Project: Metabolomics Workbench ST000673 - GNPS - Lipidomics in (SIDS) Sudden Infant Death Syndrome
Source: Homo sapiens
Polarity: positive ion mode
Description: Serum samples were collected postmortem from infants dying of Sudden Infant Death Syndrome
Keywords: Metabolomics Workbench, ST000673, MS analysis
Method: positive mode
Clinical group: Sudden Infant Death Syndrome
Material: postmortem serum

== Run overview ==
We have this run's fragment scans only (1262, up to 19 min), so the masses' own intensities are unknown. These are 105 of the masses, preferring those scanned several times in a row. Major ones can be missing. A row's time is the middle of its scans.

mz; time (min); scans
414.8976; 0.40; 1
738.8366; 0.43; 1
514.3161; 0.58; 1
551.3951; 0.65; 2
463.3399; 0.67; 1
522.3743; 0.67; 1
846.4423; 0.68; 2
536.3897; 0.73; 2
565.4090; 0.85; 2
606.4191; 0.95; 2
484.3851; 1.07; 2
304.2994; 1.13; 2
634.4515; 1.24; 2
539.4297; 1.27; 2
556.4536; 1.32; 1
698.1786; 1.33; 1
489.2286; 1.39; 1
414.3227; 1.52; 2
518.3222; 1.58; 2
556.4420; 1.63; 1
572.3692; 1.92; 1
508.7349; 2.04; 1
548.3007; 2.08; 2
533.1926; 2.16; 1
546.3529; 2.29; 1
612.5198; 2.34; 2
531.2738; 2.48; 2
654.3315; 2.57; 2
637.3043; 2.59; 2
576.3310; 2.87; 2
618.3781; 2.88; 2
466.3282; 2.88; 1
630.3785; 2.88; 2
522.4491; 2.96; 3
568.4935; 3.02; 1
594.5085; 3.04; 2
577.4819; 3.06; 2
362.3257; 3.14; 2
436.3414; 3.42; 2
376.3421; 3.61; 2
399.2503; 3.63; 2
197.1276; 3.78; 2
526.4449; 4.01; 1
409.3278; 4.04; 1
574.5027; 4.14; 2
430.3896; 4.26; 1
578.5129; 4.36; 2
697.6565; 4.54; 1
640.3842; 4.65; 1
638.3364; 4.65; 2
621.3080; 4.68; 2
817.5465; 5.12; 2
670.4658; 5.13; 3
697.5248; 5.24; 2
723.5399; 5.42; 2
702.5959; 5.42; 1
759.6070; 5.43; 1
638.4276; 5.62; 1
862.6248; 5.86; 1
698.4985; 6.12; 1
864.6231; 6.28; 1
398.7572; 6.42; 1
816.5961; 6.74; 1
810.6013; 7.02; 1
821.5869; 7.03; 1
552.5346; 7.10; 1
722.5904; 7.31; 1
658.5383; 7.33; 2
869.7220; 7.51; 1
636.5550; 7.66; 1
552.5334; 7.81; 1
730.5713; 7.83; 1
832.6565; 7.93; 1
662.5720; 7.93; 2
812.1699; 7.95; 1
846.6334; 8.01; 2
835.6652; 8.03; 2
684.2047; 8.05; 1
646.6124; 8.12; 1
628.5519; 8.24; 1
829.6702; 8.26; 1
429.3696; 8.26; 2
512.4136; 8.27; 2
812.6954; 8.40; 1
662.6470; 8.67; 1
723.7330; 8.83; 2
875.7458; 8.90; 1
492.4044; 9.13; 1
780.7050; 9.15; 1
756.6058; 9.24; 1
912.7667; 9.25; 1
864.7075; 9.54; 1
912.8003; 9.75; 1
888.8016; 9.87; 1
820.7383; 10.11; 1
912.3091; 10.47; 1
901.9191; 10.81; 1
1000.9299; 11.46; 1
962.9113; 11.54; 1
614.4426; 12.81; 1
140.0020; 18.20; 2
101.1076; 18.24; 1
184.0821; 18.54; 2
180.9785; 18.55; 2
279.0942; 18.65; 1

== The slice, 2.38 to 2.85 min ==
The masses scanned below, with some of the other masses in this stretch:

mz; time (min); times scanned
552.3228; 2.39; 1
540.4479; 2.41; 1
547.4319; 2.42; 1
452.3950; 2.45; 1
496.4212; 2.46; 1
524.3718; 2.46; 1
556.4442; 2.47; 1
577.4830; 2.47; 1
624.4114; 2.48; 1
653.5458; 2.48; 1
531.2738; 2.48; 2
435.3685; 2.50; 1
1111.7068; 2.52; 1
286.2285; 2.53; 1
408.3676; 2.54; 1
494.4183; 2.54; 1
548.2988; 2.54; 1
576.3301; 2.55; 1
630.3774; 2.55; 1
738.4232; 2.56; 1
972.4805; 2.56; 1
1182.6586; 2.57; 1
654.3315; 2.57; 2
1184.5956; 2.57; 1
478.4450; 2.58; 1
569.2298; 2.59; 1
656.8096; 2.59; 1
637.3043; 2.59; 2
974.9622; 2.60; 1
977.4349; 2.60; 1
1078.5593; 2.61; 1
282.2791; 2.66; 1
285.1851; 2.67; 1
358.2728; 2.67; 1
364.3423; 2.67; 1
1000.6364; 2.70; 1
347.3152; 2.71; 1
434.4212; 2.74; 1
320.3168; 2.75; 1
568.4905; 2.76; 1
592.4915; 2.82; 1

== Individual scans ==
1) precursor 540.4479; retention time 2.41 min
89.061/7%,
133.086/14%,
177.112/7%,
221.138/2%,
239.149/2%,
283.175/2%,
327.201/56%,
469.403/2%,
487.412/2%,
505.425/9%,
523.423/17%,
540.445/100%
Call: C28H62NO8+; most likely C28H58O8 as [M+NH4]+. No structure assigned. Estimated probability 0.87.
Peak assignments:
  m/z 283.175 C12H27O7+
  m/z 327.201 C14H31O8+
  m/z 523.423 C28H59O8+ (NH3 lost)
  m/z 540.445 precursor
Structure candidates for C28H58O8 [M+NH4]+, most likely first:
  CCCCCCCCCCCCCCOCCOCCOCCOCCOCCOCCOCCO (26%)
  CCCCCCCCCCCCC(C)OCCOCCOCCOCCOCCOCCOCCO (in silico) (6%)
  other (68%)

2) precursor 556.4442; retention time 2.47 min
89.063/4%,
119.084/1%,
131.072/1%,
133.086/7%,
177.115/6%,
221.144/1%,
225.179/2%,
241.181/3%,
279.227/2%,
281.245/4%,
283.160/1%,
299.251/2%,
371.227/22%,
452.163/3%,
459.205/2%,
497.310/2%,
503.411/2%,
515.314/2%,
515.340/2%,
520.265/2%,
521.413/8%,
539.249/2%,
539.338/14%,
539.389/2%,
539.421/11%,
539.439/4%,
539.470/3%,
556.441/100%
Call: Best ion formula, uncertain: C28H62NO9+.

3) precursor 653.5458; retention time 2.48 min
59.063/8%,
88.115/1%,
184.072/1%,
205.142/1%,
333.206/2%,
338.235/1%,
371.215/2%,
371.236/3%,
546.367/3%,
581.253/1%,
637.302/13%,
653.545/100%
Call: Ion formula C38H73N2O6+; adduct and structure open. This ion alone may not settle the call.

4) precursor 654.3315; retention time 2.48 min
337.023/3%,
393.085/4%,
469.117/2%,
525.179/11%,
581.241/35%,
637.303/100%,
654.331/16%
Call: Best ion formula, uncertain: C33H54NO8P2+. Estimated probability 0.51.
Peak assignments:
  m/z 525.179 C25H35O8P2+ (C8H19N lost)
  m/z 581.241 C29H43O8P2+ (C4H11N lost)
  m/z 637.303 C33H51O8P2+ (NH3 lost)
  m/z 654.331 precursor
Structure candidates for C33H50O8P2 [M+NH4]+, most likely first:
  CC(C)(C)c1ccc(OP2(=O)OCC3(CO2)COP(=O)(Oc2ccc(C(C)(C)C)cc2C(C)(C)C)OC3)c(C(C)(C)C)c1 (36%)
  other (64%)

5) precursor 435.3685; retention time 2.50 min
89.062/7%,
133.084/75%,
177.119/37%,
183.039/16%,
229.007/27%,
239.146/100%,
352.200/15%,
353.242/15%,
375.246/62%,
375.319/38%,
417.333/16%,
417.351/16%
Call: C24H51O6+; most likely C24H50O6 as [M+H]+. No structure assigned.

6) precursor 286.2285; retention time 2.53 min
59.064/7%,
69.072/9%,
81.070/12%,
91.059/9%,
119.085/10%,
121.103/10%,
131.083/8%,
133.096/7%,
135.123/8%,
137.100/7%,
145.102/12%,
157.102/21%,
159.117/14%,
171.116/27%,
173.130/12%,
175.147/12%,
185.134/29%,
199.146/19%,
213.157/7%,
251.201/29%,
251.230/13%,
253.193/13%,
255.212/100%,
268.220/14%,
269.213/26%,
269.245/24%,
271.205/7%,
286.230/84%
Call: By mass alone: 159.117 C12H15+, 157.102 C12H13+, 145.102 C11H13+, 81.070 C6H9+.

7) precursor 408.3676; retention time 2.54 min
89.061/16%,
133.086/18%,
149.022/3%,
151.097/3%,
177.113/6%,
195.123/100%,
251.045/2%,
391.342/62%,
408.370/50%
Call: [M+NH4]+ of C22H46O5; a weak lead is 2-[2-[2-(2-tetradecoxyethoxy)ethoxy]ethoxy]ethanol, CCCCCCCCCCCCCCOCCOCCOCCOCCO or something close to it. Estimated probability 0.51. Likely class: Organooxygen compounds.
Peak assignments:
  m/z 195.123 C8H19O5+
  m/z 391.342 C22H47O5+ (NH3 lost)
  m/z 408.370 precursor

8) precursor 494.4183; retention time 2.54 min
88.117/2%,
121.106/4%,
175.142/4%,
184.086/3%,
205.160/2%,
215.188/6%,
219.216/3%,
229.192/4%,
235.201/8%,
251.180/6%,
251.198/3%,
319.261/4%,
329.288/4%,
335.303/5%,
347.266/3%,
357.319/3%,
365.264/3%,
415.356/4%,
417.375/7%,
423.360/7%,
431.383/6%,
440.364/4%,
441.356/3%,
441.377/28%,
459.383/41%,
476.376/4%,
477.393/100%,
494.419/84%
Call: Precursor loses NH3 to 477.393, H2O + NH3 to 459.383.

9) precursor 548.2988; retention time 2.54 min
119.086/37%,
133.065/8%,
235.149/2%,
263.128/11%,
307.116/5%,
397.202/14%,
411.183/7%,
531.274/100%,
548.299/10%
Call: C33H42NO6+; most likely C33H38O6 as [M+NH4]+. No structure assigned. Estimated probability 0.90.
Peak assignments:
  m/z 119.086 C9H11+
  m/z 133.065 C9H9O+
  m/z 263.128 C15H19O4+
  m/z 307.116 C16H19O6+
  m/z 397.202 C24H29O5+ (C9H13NO lost)
  m/z 411.183 C24H27O6+ (C9H15N lost)
  m/z 531.274 C33H39O6+ (NH3 lost)
  m/z 548.299 precursor

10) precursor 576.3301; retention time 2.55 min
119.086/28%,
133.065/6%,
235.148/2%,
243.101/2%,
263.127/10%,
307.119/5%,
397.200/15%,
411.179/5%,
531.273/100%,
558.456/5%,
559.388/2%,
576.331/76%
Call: Precursor loses C2H7N to 531.273. By mass alone: 119.086 C9H11+. Formula candidates: C28H51NO9P+ 0.31; C35H46NO6+ 0.15.

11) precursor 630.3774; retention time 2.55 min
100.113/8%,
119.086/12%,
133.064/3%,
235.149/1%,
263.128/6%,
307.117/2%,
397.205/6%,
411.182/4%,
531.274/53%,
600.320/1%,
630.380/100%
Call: By mass alone: 119.086 C9H11+, 100.113 C6H14N+. Formula candidates: C32H57NO9P+ 0.18.

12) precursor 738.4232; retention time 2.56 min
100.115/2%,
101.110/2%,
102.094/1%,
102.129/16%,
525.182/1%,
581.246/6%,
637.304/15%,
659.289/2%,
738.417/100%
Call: By mass alone: 102.129 C6H16N+. Formula candidates: C35H64NO15+ 0.10.

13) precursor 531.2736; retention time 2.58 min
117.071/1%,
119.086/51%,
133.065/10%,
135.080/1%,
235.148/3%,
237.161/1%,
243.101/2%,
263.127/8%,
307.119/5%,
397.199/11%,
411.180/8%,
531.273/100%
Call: Comes out with scan 9, and the two masses fit one molecule, C33H38O6, as [M+NH4]+ there and [M+H]+ here. So this ion is probably C33H39O6+.
Peak assignments:
  m/z 119.086 C9H11+
  m/z 133.065 C9H9O+
  m/z 235.148 C18H19+
  m/z 263.127 C15H19O4+
  m/z 307.119 C16H19O6+
  m/z 397.199 C24H29O5+ (C9H10O lost)
  m/z 411.180 C24H27O6+ (C9H12 lost)
  m/z 531.273 precursor

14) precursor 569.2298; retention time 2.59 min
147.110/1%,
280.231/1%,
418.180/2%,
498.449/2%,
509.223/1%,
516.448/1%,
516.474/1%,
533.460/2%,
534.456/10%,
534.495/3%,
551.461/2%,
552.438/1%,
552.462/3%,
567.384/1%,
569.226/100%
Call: Elutes with scan 9, and the two masses fit one molecule, C33H38O6, as [M+NH4]+ there and [M+K]+ here. The ion is then C33H38KO6+.

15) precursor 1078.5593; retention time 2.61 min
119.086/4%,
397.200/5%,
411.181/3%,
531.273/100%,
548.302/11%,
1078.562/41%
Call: Comes out with scan 9, and the two masses fit one molecule, C33H38O6, as [M+NH4]+ there and [2M+NH4]+ here. That would make the ion C66H80NO12+.

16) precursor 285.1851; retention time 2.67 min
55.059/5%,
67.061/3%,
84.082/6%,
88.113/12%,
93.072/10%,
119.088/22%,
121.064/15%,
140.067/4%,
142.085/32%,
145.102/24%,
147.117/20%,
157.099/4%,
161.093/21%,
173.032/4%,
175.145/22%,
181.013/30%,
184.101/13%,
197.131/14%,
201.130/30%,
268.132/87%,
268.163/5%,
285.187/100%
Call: Best ion formula, uncertain: C19H25O2+. This scan alone may not settle the call.

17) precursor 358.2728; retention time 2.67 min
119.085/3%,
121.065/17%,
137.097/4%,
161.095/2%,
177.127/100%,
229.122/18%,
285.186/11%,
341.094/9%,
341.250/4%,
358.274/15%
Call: [M+NH4]+ of C23H32O2, probably 2,2`-Methylenebis(6-tert-butyl-p-cresol), Cc1cc(Cc2cc(C)cc(C(C)(C)C)c2O)c(O)c(C(C)(C)C)c1. Estimated probability 0.77. Likely class: Benzene and substituted derivatives.
Peak assignments:
  m/z 121.065 C8H9O+
  m/z 177.127 C12H17O+ (piece *Cc1cc(C)cc(C(C)(C)C)c1O)
  m/z 229.122 C15H17O2+ (C8H19N lost)
  m/z 285.186 C19H25O2+ (piece *c1cc(C)cc(Cc2cc(C)cc(C(C)(C)C)c2O)c1O)
  m/z 341.250 C23H33O2+ (NH3 lost)
  m/z 358.274 precursor
Structure candidates for C23H32O2 [M+NH4]+, most likely first:
  2,2`-Methylenebis(6-tert-butyl-p-cresol), Cc1cc(Cc2cc(C)cc(C(C)(C)C)c2O)c(O)c(C(C)(C)C)c1 (77%)
  other (23%)

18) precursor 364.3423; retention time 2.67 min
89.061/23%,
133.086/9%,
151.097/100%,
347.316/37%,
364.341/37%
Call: [M+NH4]+ of C20H42O4; probably 2-[2-(2-tetradecoxyethoxy)ethoxy]ethanol, CCCCCCCCCCCCCCOCCOCCOCCO or a near isomer. Estimated probability 0.72. Likely class: Organooxygen compounds.
Peak assignments:
  m/z 151.097 C6H15O4+
  m/z 347.316 C20H43O4+ (NH3 lost)
  m/z 364.341 precursor

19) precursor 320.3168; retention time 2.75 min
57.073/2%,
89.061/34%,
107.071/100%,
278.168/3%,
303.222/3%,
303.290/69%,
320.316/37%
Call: [M+NH4]+ of C18H38O3; a weak lead is 2-(2-tetradecoxyethoxy)ethanol, CCCCCCCCCCCCCCOCCOCCO or something close to it. Estimated probability 0.62.
Peak assignments:
  m/z 107.071 C4H11O3+
  m/z 303.290 C18H39O3+ (NH3 lost)
  m/z 320.316 precursor

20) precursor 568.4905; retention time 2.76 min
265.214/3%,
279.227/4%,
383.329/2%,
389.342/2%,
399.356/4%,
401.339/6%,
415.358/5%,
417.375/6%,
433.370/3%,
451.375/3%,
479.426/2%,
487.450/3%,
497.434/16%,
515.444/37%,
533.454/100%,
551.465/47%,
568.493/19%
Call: Best ion formula, uncertain: C34H66NO5+. Estimated probability 0.58.
Peak assignments:
  m/z 497.434 C34H57O2+
  m/z 515.444 C34H59O3+ (2 H2O + NH3 lost)
  m/z 533.454 C34H61O4+ (H2O + NH3 lost)
  m/z 551.465 C34H63O5+ (NH3 lost)
  m/z 568.493 precursor

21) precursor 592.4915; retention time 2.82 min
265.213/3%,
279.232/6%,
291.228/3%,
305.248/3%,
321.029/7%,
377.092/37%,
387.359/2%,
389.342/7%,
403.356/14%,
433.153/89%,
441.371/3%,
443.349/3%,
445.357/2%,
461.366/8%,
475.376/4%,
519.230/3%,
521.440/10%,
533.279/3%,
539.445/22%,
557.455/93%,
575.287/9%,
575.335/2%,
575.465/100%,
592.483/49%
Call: C36H66NO5+; most likely C36H62O5 as [M+NH4]+. No structure assigned. Estimated probability 0.84.
Peak assignments:
  m/z 279.232 C18H31O2+
  m/z 389.342 C26H45O2+
  m/z 403.356 C27H47O2+ (C9H19NO3 lost)
  m/z 461.366 C29H49O4+ (C7H17NO lost)
  m/z 475.376 C30H51O4+ (C6H15NO lost)
  m/z 539.445 C36H59O3+ (2 H2O + NH3 lost)
  m/z 557.455 C36H61O4+ (H2O + NH3 lost)
  m/z 575.465 C36H63O5+ (NH3 lost)

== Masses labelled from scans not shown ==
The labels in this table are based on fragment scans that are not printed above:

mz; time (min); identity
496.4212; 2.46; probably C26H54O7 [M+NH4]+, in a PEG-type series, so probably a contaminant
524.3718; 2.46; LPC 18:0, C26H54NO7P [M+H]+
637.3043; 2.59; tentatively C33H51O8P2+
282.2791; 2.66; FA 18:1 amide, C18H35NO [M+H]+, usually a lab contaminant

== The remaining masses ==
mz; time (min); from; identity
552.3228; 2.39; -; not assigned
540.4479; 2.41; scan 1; probably C28H58O8 [M+NH4]+, in a PEG-type series, so probably a contaminant
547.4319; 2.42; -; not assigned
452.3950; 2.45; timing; probably [M+NH4]+ of the molecule that gives 435.3685 (C24H50O6)
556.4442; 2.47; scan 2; tentatively C28H62NO9+
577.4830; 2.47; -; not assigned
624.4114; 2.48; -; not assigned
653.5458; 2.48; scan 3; probably C38H73N2O6+
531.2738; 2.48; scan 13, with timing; probably [M+H]+ of the molecule that gives 548.2988 (C33H38O6)
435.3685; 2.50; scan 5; probably C24H50O6 [M+H]+
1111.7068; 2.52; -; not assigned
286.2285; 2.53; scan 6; not assigned
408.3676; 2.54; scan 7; tentatively 2-[2-[2-(2-tetradecoxyethoxy)ethoxy]ethoxy]ethanol or an isomer, C22H46O5 [M+NH4]+, usually a lab contaminant
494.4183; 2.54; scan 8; not assigned
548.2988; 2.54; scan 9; probably C33H38O6 [M+NH4]+
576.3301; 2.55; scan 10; not assigned
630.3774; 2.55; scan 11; not assigned
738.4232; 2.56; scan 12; not assigned
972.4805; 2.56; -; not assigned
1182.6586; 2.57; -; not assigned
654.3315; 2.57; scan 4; tentatively C33H54NO8P2+
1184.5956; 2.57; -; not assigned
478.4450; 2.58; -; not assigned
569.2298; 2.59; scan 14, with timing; probably [M+K]+ of the molecule that gives 548.2988 (C33H38O6)
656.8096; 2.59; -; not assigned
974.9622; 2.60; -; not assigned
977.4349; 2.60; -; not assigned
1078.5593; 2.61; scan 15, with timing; probably [2M+NH4]+ of the molecule that gives 548.2988 (C33H38O6)
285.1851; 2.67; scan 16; tentatively C19H25O2+
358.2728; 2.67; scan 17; likely 2,2`-Methylenebis(6-tert-butyl-p-cresol), C23H32O2 [M+NH4]+, usually a lab contaminant
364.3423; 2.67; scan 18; likely 2-[2-(2-tetradecoxyethoxy)ethoxy]ethanol or an isomer, C20H42O4 [M+NH4]+, usually a lab contaminant
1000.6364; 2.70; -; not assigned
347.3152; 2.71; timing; probably [M+H]+ of the molecule that gives 364.3423 (likely 2-[2-(2-tetradecoxyethoxy)ethoxy]ethanol or an isomer), usually a lab contaminant
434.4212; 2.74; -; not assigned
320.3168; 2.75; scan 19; tentatively 2-(2-tetradecoxyethoxy)ethanol or an isomer, C18H38O3 [M+NH4]+, usually a lab contaminant
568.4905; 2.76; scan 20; tentatively C34H66NO5+
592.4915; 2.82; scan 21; probably C36H62O5 [M+NH4]+

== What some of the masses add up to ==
- At 2.50 min, 2 masses probably come from one molecule, C24H50O6: 435.3685 [M+H]+ and 452.3950 [M+NH4]+.
- At 2.54 min, 4 masses probably come from one molecule, C33H38O6: 548.2988 [M+NH4]+, 531.2738 [M+H]+, 569.2298 [M+K]+ and 1078.5593 [2M+NH4]+.
- At 2.67 min, 2 masses probably come from one molecule, likely 2-[2-(2-tetradecoxyethoxy)ethoxy]ethanol or an isomer (C20H42O4), usually a lab contaminant: 364.3423 [M+NH4]+ and 347.3152 [M+H]+.